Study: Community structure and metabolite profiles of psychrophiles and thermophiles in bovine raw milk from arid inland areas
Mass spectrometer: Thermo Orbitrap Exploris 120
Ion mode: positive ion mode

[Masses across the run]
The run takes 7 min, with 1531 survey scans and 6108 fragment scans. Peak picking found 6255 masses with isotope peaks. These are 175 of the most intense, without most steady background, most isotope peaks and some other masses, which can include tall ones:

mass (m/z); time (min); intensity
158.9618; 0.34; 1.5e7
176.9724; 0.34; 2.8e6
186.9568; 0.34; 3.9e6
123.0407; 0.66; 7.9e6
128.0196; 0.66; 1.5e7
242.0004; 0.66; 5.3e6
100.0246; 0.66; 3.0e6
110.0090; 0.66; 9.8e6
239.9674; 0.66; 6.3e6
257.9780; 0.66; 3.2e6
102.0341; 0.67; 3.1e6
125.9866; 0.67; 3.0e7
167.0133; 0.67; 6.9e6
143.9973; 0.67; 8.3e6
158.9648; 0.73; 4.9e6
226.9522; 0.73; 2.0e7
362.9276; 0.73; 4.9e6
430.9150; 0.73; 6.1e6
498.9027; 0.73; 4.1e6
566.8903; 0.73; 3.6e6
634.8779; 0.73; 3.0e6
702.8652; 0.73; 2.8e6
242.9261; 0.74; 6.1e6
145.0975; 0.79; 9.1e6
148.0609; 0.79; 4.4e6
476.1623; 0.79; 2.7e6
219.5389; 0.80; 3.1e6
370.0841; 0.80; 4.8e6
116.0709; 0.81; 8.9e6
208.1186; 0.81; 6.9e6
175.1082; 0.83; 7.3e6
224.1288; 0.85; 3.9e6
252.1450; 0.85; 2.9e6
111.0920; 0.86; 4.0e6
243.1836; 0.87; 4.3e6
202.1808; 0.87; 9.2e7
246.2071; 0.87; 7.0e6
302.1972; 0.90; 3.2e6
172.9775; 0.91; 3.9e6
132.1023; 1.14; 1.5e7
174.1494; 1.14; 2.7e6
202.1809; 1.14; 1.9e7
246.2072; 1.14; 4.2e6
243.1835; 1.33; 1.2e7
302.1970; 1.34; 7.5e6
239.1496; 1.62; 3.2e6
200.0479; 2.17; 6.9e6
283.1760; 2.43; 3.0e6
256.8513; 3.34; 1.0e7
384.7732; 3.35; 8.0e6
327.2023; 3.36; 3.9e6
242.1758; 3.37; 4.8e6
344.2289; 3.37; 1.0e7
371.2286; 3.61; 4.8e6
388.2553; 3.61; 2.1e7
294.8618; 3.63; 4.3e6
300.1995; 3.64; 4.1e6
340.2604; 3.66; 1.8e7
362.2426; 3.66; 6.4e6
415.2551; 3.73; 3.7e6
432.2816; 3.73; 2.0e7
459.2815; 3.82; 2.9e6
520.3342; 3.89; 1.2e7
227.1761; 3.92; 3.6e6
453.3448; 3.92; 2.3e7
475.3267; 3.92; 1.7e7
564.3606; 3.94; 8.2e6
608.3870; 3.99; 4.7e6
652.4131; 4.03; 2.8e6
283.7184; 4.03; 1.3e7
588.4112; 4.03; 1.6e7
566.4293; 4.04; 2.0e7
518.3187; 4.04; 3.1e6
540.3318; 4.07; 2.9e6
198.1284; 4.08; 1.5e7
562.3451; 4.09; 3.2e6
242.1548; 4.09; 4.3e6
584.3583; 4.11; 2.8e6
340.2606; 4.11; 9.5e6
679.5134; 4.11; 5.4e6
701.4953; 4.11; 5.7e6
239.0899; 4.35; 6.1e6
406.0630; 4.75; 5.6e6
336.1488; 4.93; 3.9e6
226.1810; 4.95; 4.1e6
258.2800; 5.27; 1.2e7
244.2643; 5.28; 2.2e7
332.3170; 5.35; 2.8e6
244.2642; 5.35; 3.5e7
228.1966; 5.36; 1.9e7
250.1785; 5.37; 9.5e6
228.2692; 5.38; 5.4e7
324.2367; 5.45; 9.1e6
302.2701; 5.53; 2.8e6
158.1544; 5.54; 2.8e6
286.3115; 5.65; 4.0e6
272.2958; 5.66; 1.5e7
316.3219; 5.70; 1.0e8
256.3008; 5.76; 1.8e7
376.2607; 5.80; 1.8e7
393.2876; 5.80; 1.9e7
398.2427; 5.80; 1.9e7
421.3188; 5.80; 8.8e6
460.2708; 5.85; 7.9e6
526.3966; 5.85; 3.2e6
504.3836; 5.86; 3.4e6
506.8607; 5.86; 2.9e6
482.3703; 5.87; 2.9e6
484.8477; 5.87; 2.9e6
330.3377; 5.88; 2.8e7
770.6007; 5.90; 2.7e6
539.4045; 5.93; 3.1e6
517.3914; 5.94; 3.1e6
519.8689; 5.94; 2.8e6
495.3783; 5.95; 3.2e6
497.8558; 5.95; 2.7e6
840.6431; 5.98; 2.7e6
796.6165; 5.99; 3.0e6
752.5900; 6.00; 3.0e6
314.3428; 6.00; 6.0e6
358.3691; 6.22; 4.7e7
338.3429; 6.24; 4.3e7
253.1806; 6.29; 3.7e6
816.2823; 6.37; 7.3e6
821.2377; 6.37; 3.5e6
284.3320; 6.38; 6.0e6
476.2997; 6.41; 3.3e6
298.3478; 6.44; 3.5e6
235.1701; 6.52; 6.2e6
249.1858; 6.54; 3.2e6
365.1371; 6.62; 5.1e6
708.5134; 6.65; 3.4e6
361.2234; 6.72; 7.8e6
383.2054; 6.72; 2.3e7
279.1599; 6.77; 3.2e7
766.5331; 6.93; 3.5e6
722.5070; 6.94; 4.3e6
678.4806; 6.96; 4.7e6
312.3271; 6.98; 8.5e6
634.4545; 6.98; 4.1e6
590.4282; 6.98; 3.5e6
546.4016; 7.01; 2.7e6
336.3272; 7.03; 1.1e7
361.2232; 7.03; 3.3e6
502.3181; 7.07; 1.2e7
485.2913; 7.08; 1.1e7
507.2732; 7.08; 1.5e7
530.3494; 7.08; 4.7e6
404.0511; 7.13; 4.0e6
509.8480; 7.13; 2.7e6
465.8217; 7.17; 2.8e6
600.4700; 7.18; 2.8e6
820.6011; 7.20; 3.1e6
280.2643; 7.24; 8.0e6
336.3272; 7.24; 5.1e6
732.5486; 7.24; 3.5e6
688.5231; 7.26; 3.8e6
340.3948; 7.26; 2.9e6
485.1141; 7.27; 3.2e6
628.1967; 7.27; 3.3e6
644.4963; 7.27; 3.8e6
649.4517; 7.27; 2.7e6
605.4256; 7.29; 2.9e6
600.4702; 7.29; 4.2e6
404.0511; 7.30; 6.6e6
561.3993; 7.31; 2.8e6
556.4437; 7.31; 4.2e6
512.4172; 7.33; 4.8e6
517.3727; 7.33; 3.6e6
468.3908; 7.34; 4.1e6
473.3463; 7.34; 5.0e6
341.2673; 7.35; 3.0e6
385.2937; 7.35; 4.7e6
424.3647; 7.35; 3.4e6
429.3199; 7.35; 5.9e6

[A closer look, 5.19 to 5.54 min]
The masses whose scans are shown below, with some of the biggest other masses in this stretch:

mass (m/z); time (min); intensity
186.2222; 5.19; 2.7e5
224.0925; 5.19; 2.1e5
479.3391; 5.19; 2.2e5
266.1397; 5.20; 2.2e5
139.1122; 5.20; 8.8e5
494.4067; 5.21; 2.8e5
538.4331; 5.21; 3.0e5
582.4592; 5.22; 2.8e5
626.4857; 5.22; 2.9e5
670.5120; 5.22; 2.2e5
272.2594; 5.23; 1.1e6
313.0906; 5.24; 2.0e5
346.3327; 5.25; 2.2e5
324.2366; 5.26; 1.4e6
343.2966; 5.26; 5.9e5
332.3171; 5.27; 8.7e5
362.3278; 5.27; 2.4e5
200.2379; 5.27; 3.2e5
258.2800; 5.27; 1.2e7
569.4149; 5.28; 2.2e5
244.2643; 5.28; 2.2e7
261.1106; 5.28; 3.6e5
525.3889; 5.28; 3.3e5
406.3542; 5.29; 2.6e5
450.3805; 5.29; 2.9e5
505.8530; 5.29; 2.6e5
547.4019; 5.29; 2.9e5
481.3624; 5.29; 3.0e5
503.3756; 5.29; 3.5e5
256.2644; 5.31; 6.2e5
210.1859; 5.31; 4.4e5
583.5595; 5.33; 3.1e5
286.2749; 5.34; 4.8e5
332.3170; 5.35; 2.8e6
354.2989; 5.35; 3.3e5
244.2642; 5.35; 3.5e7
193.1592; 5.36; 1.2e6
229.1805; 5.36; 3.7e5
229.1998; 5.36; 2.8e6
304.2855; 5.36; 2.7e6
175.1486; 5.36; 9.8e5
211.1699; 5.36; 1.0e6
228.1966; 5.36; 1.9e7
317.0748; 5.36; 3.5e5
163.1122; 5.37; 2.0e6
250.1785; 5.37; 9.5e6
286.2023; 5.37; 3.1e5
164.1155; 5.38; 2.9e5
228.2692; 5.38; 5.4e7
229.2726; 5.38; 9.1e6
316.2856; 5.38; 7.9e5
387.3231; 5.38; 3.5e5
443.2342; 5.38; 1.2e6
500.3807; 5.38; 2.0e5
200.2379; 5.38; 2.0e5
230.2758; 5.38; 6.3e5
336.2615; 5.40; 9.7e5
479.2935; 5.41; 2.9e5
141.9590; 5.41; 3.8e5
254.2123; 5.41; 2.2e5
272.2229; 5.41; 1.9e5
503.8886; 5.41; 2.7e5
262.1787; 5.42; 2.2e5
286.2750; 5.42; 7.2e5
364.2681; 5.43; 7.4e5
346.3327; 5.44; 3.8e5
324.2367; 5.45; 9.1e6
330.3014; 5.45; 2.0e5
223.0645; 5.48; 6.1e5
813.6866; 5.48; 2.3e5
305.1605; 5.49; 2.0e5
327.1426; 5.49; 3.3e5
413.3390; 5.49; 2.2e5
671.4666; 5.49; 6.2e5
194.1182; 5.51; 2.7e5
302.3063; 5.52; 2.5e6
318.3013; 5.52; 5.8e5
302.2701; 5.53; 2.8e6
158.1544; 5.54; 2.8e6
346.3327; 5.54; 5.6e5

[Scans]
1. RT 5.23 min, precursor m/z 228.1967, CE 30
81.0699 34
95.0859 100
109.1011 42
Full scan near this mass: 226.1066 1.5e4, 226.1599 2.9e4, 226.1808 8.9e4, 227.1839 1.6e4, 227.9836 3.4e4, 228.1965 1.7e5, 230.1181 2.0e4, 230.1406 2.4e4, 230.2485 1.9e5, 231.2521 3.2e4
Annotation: The ion is C13H26NO2+. (p = 1.00).
Fragment ions: 81.0699 = C6H9+; 95.0859 = C7H11+; 109.1011 = C8H13+

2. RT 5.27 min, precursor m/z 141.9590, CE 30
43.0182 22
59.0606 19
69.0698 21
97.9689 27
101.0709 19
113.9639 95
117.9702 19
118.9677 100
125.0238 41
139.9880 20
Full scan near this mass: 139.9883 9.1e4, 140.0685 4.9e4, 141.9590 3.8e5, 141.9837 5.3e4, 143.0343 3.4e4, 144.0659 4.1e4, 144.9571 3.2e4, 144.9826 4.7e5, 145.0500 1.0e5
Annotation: Reads as inorganic or metal-containing ion. (p = 0.80)

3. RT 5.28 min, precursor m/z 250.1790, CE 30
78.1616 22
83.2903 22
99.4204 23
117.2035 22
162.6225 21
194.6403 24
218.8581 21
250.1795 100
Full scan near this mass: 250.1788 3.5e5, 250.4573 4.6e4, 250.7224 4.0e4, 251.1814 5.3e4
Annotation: The ion is C13H25NNaO2+. Another ion of the same compound would help confirm this. Much of the strong signal is not assigned to this ion.

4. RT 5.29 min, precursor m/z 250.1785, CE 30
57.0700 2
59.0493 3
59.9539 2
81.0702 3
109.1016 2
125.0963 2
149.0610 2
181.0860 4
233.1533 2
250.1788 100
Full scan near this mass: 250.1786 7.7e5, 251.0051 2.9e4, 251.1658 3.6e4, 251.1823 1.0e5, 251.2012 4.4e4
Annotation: The ion is C13H25NNaO2+. (p = 0.98). Class: Fatty Acyls. Another ion of the same compound would help confirm this.
Fragment ions: 57.0700 = C4H9+; 59.0493 = C3H7O+; 81.0702 = C6H9+; 109.1016 = C8H13+; 125.0963 = C8H13O+; 250.1788 = precursor

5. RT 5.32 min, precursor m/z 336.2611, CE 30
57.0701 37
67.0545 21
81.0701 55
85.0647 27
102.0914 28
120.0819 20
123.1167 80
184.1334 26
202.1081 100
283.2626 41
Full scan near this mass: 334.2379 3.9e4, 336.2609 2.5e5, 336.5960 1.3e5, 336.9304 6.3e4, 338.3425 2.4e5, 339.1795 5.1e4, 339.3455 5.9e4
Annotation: Reads as multiply charged ion. Another ion of the same compound would help confirm this. (p = 0.90)

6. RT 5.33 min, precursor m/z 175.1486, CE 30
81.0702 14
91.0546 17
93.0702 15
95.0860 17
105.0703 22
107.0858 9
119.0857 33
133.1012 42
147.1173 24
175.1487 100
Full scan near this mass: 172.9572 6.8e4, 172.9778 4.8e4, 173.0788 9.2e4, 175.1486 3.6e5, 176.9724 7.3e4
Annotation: The ion is C13H19+. Possibly formed in the source. (p = 1.00).
Fragment ions: 81.0702 = C6H9+; 91.0546 = C7H7+; 93.0702 = C7H9+; 95.0860 = C7H11+; 105.0703 = C8H9+; 107.0858 = C8H11+; 119.0857 = C9H11+; 133.1012 = C10H13+; 147.1173 = C11H15+; 175.1487 = precursor

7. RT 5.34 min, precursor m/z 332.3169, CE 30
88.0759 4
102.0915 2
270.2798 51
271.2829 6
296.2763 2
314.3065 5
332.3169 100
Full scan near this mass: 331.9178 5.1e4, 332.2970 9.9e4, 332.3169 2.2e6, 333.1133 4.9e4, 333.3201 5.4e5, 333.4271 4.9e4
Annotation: Likely formula C19H41NO3 ([M+H]+, ion C19H42NO3+). (p = 0.88).
Fragment ions: 88.0759 = C4H10NO+; 102.0915 = C5H12NO+; 270.2798 = C17H36NO+; 314.3065 = C19H40NO2+; 332.3169 = precursor
Possible structures for C19H41NO3 [M+H]+ (probability): 0.20 CCCCCCCCCCCCCN(CCO)CCOCCO (in silico); 0.80 not listed

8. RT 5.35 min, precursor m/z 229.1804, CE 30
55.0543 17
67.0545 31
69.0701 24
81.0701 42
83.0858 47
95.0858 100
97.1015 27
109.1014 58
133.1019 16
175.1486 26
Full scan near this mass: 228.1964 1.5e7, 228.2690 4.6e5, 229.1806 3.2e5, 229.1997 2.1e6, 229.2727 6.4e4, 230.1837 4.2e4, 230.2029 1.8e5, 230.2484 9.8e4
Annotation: Likely formula C13H24O3 ([M+H]+, ion C13H25O3+). (p = 0.86) The spectrum may be mixed.
Fragment ions: 55.0543 = C4H7+; 67.0545 = C5H7+; 69.0701 = C5H9+; 81.0701 = C6H9+; 83.0858 = C6H11+; 95.0858 = C7H11+; 97.1015 = C7H13+; 109.1014 = C8H13+; 133.1019 = C10H13+; 175.1486 = C13H19+
Possible structures for C13H24O3 [M+H]+ (probability): 0.15 12-keto tridecanoic acid, CC(=O)CCCCCCCCCCC(=O)O; 0.85 not listed

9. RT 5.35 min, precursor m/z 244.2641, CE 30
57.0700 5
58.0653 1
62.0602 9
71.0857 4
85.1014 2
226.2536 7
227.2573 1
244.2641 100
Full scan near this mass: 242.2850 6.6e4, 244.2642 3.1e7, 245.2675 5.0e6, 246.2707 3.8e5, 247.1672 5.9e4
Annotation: The ion is C15H34NO+. (p = 1.00).
Fragment ions: 57.0700 = C4H9+; 58.0653 = C3H8N+; 62.0602 = C2H8NO+; 71.0857 = C5H11+; 85.1014 = C6H13+; 226.2536 = C15H32N+; 244.2641 = precursor

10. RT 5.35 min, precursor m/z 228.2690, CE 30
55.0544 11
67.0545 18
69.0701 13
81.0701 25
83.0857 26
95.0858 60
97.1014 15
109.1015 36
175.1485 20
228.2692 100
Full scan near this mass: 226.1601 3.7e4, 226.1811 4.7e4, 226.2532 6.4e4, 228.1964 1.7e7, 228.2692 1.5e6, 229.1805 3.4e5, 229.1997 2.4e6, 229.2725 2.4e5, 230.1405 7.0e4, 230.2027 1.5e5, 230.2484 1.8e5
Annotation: Best ion formula, uncertain: C15H34N+. The spectrum may be mixed.

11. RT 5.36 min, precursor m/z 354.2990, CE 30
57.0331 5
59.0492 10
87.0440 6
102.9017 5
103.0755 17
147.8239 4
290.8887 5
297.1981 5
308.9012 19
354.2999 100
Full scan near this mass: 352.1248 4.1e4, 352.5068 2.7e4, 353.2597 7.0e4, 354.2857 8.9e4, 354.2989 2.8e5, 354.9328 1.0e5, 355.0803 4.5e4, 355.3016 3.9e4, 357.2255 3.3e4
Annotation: Elutes with scan 7, and the two masses fit one molecule, C19H41NO3, as [M+H]+ there and [M+Na]+ here. The ion is then C19H41NNaO3+.

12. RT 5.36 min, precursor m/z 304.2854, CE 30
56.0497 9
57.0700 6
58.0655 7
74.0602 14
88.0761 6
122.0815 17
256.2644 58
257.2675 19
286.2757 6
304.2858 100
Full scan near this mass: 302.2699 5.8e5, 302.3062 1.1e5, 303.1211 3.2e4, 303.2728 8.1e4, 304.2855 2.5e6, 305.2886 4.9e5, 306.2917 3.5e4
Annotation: Tentatively N,N-bis(2-hydroxyethyl)tridecan-1-amine oxide, CCCCCCCCCCCCC[N+]([O-])(CCO)CCO or a related isomer (C17H37NO3, [M+H]+). (p = 0.54). Class: Organonitrogen compounds.
Fragment ions: 56.0497 = C3H6N+; 57.0700 = C4H9+; 58.0655 = C3H8N+; 74.0602 = C3H8NO+; 88.0761 = C4H10NO+; 122.0815 = C4H12NO3+; 256.2644 = C16H34NO+; 286.2757 = C17H36NO2+; 304.2858 = precursor

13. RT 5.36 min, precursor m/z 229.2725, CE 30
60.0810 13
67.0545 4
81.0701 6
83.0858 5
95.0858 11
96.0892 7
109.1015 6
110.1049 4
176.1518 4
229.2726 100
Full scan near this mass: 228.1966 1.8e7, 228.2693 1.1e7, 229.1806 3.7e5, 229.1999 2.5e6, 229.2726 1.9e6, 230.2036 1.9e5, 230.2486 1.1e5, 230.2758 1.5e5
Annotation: The ion is C15H34N+. What was isolated is the M+1 isotope of that ion. The spectrum may be mixed.

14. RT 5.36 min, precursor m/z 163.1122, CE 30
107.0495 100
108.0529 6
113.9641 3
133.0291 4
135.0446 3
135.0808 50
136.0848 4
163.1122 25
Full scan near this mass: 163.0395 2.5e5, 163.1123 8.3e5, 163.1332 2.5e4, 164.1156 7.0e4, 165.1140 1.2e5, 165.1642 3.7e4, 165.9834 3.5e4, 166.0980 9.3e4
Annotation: The ion is C11H15O+. (p = 1.00).
Fragment ions: 107.0495 = C7H7O+; 135.0808 = C9H11O+; 163.1122 = precursor
Possible structures for C11H16O2 [M+H-H2O]+ (probability): 0.18 1-(4-ethoxyphenyl)propan-1-ol, CCOc1ccc(C(O)CC)cc1; 0.82 not listed

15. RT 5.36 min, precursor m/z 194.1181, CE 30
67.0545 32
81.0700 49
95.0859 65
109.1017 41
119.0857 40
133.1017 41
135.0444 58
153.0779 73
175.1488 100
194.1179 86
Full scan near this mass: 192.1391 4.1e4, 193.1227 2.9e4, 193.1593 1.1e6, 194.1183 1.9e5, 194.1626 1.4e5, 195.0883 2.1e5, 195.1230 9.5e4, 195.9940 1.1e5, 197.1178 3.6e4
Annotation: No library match. Formula: undetermined. Mass differences fit C3H9N to 135.0444, C2H5NO2 to 119.0857. Low-mass fragments fit 153.0779 C6H9N4O+, 133.1017 C10H13+, 119.0857 C9H11+, 109.1017 C8H13+, 95.0859 C7H11+, 81.0700 C6H9+, 67.0545 C5H7+.

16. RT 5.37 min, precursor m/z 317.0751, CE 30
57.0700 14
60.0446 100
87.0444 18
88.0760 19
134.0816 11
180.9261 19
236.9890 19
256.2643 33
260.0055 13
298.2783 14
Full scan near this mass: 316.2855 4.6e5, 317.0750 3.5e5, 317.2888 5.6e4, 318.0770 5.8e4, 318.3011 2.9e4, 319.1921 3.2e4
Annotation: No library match. Formula: undetermined. Low-mass fragments fit 134.0816 C5H12NO3+, 88.0760 C4H10NO+, 87.0444 C4H7O2+, 60.0446 C2H6NO+, 57.0700 C4H9+. The spectrum may be mixed.

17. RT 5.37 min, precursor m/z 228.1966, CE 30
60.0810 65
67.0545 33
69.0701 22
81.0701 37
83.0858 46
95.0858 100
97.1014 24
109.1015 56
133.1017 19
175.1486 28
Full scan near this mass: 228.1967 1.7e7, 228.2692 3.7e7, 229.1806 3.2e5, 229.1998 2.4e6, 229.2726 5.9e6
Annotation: The ion is C13H26NO2+. (p = 1.00).
Fragment ions: 60.0810 = C3H10N+; 67.0545 = C5H7+; 69.0701 = C5H9+; 81.0701 = C6H9+; 83.0858 = C6H11+; 95.0858 = C7H11+; 97.1014 = C7H13+; 109.1015 = C8H13+; 133.1017 = C10H13+; 175.1486 = C13H19+

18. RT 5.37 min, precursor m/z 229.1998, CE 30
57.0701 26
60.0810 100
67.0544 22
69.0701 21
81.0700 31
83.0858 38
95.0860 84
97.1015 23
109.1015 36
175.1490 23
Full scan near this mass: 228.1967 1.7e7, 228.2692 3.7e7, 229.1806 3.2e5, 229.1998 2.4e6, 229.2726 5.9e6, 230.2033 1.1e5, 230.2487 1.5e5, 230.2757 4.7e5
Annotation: Likely formula C13H25NO2 ([M+H]+, ion C13H26NO2+). What was isolated is the M+1 isotope of that ion. (p = 0.80) The spectrum may be mixed.

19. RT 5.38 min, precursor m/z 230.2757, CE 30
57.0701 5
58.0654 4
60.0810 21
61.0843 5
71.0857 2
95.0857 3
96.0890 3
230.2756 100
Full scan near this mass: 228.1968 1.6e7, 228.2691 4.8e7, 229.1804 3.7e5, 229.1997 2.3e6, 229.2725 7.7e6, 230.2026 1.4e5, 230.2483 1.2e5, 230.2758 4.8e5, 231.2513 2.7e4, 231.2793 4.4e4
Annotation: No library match. Formula: undetermined.

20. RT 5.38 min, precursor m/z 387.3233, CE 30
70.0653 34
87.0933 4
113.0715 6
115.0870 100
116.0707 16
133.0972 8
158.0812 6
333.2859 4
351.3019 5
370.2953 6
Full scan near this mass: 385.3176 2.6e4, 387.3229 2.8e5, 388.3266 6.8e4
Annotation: Tentatively 3-hydroxyhexadecanoyl ornithine, CCCCCCCCCCCCCC(O)CC(=O)NC(CCCN)C(=O)O or a related isomer (C21H42N2O4, [M+H]+). (p = 0.56). Class: Carboxylic acids and derivatives.
Fragment ions: 70.0653 = C4H8N+; 113.0715 = C5H9N2O+; 115.0870 = C5H11N2O+; 116.0707 = C5H10NO2+; 133.0972 = C5H13N2O2+; 158.0812 = C7H12NO3+; 351.3019 = C21H39N2O2+; 370.2953 = C21H40NO4+

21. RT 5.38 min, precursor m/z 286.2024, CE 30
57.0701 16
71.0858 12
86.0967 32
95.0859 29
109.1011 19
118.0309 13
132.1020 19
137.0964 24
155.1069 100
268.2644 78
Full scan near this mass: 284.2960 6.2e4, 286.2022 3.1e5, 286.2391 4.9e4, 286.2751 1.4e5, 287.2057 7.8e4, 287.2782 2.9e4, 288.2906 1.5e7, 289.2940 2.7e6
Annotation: Best ion formula, uncertain: C15H28NO4+. (p = 0.70).
Fragment ions: 57.0701 = C4H9+; 71.0858 = C5H11+; 86.0967 = C5H12N+; 95.0859 = C7H11+; 109.1011 = C8H13+; 132.1020 = C6H14NO2+; 137.0964 = C9H13O+; 155.1069 = C9H15O2+

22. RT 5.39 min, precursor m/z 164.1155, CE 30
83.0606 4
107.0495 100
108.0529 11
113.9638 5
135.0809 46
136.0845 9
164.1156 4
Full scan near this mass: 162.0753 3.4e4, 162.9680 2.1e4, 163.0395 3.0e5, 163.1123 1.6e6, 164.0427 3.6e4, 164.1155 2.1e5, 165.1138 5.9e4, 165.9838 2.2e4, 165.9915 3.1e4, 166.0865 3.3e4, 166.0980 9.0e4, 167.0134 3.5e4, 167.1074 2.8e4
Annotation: The ion is C11H15O+. What was isolated is the M+1 isotope of that ion. (p = 0.98)

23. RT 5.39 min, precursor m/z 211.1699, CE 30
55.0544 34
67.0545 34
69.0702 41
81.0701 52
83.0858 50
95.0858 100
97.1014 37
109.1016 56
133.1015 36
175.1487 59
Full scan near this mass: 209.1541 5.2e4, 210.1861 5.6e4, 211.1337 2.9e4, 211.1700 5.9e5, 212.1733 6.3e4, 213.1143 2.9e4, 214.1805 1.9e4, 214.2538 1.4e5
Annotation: Elutes with scan 8, and the two masses fit one molecule, C13H24O3, as [M+H]+ there and [M+H-H2O]+ here. So this ion is probably C13H23O2+.
Fragment ions: 55.0544 = C4H7+; 67.0545 = C5H7+; 69.0702 = C5H9+; 81.0701 = C6H9+; 83.0858 = C6H11+; 95.0858 = C7H11+; 97.1014 = C7H13+; 109.1016 = C8H13+; 133.1015 = C10H13+; 175.1487 = C13H19+

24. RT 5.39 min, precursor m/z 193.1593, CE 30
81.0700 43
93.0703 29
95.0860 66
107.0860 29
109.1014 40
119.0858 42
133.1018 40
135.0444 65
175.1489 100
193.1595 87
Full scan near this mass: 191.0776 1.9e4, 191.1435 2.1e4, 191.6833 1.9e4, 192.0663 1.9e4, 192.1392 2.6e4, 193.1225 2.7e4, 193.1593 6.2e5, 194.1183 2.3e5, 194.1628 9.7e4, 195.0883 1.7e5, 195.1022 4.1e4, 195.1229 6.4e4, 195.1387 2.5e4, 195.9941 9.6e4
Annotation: Elutes with scan 8, and together they fit one molecule, C13H24O3, as [M+H]+ there and [M+H-2H2O]+ here. That would make the ion C13H21O+.
Fragment ions: 81.0700 = C6H9+; 93.0703 = C7H9+; 95.0860 = C7H11+; 107.0860 = C8H11+; 109.1014 = C8H13+; 119.0858 = C9H11+; 133.1018 = C10H13+; 175.1489 = C13H19+; 193.1595 = precursor

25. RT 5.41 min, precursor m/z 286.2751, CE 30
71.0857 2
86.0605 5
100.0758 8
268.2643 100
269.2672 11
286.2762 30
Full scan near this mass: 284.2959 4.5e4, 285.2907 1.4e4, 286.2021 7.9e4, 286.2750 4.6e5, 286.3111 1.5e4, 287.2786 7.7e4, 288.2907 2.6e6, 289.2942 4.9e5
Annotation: Likely formula C17H35NO2 ([M+H]+, ion C17H36NO2+). (p = 0.88).
Fragment ions: 86.0605 = C4H8NO+; 100.0758 = C5H10NO+; 268.2643 = C17H34NO+; 286.2762 = precursor

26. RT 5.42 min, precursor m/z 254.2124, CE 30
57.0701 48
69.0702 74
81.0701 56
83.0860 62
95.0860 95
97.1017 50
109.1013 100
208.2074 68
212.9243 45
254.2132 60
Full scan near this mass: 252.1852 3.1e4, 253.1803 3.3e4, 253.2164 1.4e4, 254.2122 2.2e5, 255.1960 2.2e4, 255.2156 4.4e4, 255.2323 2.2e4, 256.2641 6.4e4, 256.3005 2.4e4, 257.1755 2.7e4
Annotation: The ion is C15H28NO2+. (p = 1.00).
Fragment ions: 57.0701 = C4H9+; 69.0702 = C5H9+; 81.0701 = C6H9+; 83.0860 = C6H11+; 95.0860 = C7H11+; 97.1017 = C7H13+; 109.1013 = C8H13+; 208.2074 = C14H26N+; 254.2132 = precursor

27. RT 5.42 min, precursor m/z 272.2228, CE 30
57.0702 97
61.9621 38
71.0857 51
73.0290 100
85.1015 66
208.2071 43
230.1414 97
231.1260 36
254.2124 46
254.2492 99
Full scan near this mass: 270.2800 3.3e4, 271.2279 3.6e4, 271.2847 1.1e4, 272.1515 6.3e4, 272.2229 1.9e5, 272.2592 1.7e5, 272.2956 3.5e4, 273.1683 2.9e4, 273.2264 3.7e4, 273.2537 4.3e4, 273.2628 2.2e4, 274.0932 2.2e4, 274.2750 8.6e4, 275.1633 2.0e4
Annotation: Likely formula C15H29NO3 ([M+H]+, ion C15H30NO3+). (p = 0.91).
Fragment ions: 57.0702 = C4H9+; 71.0857 = C5H11+; 73.0290 = C3H5O2+; 85.1015 = C6H13+; 208.2071 = C14H26N+; 254.2124 = C15H28NO2+

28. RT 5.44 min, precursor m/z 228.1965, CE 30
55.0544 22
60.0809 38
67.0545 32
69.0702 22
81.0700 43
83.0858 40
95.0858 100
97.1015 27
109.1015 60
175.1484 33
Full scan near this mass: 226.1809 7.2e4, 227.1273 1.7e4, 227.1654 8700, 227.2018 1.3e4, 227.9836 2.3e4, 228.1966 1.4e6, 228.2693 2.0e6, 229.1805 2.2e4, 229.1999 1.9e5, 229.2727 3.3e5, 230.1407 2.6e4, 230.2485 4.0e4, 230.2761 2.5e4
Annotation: The ion is C13H26NO2+. (p = 1.00).
Fragment ions: 55.0544 = C4H7+; 60.0809 = C3H10N+; 67.0545 = C5H7+; 69.0702 = C5H9+; 81.0700 = C6H9+; 83.0858 = C6H11+; 95.0858 = C7H11+; 97.1015 = C7H13+; 109.1015 = C8H13+; 175.1484 = C13H19+

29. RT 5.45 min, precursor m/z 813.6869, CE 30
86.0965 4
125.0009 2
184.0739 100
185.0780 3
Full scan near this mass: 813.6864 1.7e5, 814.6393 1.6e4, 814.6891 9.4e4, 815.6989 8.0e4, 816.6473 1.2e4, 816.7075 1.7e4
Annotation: Fragments are those of a sphingomyelin. Mass fits SM 42:2;O2, C47H93N2O6P, as [M+H]+. Only the total of carbons and double bonds is known.
Fragment ions: 184.0739 = C5H15NO4P+

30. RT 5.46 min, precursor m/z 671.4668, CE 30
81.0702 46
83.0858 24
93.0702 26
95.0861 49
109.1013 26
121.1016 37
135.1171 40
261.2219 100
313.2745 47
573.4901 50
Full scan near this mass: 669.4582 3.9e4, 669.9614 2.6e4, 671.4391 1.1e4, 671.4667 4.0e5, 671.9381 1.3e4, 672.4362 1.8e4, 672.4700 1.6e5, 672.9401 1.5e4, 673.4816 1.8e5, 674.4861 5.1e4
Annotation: Likely formula C37H67O8P ([M+H]+, ion C37H68O8P+). (p = 0.98). Class: Glycerophospholipids.
Fragment ions: 81.0702 = C6H9+; 83.0858 = C6H11+; 93.0702 = C7H9+; 95.0861 = C7H11+; 109.1013 = C8H13+; 121.1016 = C9H13+; 135.1171 = C10H15+; 261.2219 = C18H29O+; 313.2745 = C19H37O3+; 573.4901 = C37H65O4+

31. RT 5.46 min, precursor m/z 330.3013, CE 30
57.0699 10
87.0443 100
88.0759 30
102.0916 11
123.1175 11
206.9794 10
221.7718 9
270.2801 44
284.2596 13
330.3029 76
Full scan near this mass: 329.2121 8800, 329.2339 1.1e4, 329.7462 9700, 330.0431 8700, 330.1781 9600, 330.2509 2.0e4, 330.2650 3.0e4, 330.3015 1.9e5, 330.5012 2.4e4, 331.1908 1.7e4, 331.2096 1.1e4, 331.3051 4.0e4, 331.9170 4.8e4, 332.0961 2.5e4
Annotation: The ion is C19H40NO3+. (p = 0.98).
Fragment ions: 57.0699 = C4H9+; 87.0443 = C4H7O2+; 88.0759 = C4H10NO+; 102.0916 = C5H12NO+; 123.1175 = C9H15+; 270.2801 = C17H36NO+; 284.2596 = C17H34NO2+; 330.3029 = precursor
Possible structures for C19H39NO3 [M+H]+ (probability): 0.14 CCCCCCCCCCCCCN(CCO)CCOC(C)=O (in silico); 0.86 not listed

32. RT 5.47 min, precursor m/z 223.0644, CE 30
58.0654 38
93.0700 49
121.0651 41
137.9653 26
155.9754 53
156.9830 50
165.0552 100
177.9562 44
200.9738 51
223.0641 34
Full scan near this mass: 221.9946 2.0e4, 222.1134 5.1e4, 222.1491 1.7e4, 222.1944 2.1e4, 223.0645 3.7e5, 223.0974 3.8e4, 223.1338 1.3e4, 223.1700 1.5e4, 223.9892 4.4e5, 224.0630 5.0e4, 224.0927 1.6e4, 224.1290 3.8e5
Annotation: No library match. Formula: undetermined. Low-mass fragments fit 121.0651 C8H9O+, 93.0700 C7H9+, 58.0654 C3H8N+.

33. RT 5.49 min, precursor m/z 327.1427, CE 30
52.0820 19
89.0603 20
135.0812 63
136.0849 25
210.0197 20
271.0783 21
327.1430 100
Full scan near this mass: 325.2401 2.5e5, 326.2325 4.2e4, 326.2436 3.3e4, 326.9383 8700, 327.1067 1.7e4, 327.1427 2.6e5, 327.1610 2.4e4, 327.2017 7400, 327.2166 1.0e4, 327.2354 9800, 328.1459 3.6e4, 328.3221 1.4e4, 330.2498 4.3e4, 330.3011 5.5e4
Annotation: The ion is C14H24NaO7+. Another ion of the same compound would help confirm this.

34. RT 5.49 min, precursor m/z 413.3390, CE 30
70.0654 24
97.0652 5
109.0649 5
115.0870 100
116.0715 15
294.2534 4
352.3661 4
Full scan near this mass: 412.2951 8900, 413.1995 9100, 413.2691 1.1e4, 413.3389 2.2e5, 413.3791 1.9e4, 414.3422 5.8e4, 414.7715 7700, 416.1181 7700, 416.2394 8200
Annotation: Likely formula C23H44N2O4 ([M+H]+, ion C23H45N2O4+). (p = 0.94). Class: Carboxylic acids and derivatives.
Fragment ions: 70.0654 = C4H8N+; 97.0652 = C6H9O+; 109.0649 = C7H9O+; 115.0870 = C5H11N2O+; 116.0715 = C5H10NO2+

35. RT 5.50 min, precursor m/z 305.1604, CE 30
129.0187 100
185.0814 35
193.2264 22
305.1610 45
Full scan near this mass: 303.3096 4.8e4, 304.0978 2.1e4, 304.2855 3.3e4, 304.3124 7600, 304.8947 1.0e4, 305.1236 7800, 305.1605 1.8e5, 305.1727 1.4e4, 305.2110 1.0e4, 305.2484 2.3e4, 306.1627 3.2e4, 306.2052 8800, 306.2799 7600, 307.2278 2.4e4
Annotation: Best ion formula, uncertain: C14H25O7+. (p = 0.51).
Fragment ions: 129.0187 = C5H5O4+; 185.0814 = C9H13O4+; 305.1610 = precursor
Possible structures for C14H24O7 [M+H]+ (probability): 0.12 5-butoxy-3-butoxycarbonyl-3-hydroxy-5-oxopentanoic acid, CCCCOC(=O)CC(O)(CC(=O)O)C(=O)OCCCC; 0.88 not listed

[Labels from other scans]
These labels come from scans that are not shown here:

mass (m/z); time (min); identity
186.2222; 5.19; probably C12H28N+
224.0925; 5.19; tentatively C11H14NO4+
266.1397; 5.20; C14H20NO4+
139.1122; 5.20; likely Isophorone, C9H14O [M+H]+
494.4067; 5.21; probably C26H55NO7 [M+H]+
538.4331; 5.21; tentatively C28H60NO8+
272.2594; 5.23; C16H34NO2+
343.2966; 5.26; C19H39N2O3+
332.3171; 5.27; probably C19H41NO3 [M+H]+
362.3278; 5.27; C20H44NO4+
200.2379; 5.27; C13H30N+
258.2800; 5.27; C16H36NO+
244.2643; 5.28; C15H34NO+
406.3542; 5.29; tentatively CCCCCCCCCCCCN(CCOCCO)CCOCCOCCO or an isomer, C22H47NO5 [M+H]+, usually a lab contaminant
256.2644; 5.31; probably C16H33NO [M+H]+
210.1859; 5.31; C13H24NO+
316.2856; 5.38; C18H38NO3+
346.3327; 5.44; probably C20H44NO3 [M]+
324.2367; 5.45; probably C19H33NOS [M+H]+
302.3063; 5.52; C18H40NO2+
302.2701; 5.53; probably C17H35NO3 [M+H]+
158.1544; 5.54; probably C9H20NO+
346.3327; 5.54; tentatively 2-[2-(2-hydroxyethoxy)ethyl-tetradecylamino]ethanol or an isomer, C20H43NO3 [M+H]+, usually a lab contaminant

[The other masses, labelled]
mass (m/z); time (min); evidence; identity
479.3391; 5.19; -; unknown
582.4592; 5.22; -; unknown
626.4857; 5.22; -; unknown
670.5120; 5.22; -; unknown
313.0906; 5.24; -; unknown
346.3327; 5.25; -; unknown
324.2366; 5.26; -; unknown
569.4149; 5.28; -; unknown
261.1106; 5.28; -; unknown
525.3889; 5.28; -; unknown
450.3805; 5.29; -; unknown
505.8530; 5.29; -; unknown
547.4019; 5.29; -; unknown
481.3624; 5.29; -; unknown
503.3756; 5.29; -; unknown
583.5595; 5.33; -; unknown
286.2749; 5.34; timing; probably [M+H-H2O]+ of the molecule that gives 304.2855 (C17H37NO3), usually a lab contaminant
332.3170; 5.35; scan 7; probably C19H41NO3 [M+H]+
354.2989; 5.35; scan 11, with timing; probably [M+Na]+ of the molecule that gives 332.3170 (C19H41NO3)
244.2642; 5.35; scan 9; C15H34NO+
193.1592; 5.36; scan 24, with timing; probably [M+H-2H2O]+ of the molecule that gives 229.1805 (C13H24O3)
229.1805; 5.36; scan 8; probably C13H24O3 [M+H]+ (the spectrum may be mixed)
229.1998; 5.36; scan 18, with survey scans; probably an isotope peak of 228.1966
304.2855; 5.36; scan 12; tentatively N,N-bis(2-hydroxyethyl)tridecan-1-amine oxide or an isomer, C17H37NO3 [M+H]+, usually a lab contaminant
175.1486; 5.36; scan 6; C13H19+
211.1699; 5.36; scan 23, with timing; probably [M+H-H2O]+ of the molecule that gives 229.1805 (C13H24O3)
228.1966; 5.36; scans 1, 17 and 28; C13H26NO2+
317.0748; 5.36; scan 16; unknown
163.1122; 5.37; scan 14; C11H15O+
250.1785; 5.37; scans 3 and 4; probably C13H25NNaO2+ (the spectrum may be mixed)
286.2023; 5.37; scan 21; tentatively C15H28NO4+
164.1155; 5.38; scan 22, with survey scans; probably an isotope peak of 163.1122
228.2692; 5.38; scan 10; tentatively C15H34N+ (the spectrum may be mixed)
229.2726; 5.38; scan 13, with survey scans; probably an isotope peak of 228.2692
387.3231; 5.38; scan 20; tentatively 3-hydroxyhexadecanoyl ornithine or an isomer, C21H42N2O4 [M+H]+
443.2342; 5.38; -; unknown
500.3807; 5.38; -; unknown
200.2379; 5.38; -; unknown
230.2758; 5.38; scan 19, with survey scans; probably an isotope peak of 228.2692
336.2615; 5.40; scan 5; probably a multiply charged ion
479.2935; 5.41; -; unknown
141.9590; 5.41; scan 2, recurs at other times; probably an inorganic or metal-containing ion (perhaps background, or a peak's tail)
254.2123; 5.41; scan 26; C15H28NO2+
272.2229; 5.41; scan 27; probably C15H29NO3 [M+H]+
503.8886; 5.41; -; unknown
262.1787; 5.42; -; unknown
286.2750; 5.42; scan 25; probably C17H35NO2 [M+H]+
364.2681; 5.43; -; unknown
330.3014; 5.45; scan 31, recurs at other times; C19H40NO3+ (perhaps background, or a peak's tail)
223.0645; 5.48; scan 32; unknown
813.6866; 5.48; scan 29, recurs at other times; SM 42:2;O2, C47H93N2O6P [M+H]+ (perhaps background, or a peak's tail)
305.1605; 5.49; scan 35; tentatively C14H25O7+
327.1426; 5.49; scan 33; probably C14H24NaO7+
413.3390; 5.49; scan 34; probably C23H44N2O4 [M+H]+
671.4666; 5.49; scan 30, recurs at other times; probably C37H67O8P [M+H]+ (perhaps background, or a peak's tail)
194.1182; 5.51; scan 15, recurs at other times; unknown (perhaps background, or a peak's tail)
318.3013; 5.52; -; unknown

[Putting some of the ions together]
- At 5.35 min, 2 masses probably come from one molecule, C19H41NO3: 332.3170 [M+H]+ and 354.2989 [M+Na]+.
- At 5.36 min, 2 masses probably come from one molecule, tentatively N,N-bis(2-hydroxyethyl)tridecan-1-amine oxide or an isomer (C17H37NO3), usually a lab contaminant: 304.2855 [M+H]+ and 286.2749 [M+H-H2O]+.
- At 5.36 min, 3 masses probably come from one molecule, C13H24O3: 229.1805 [M+H]+, 211.1699 [M+H-H2O]+ and 193.1592 [M+H-2H2O]+.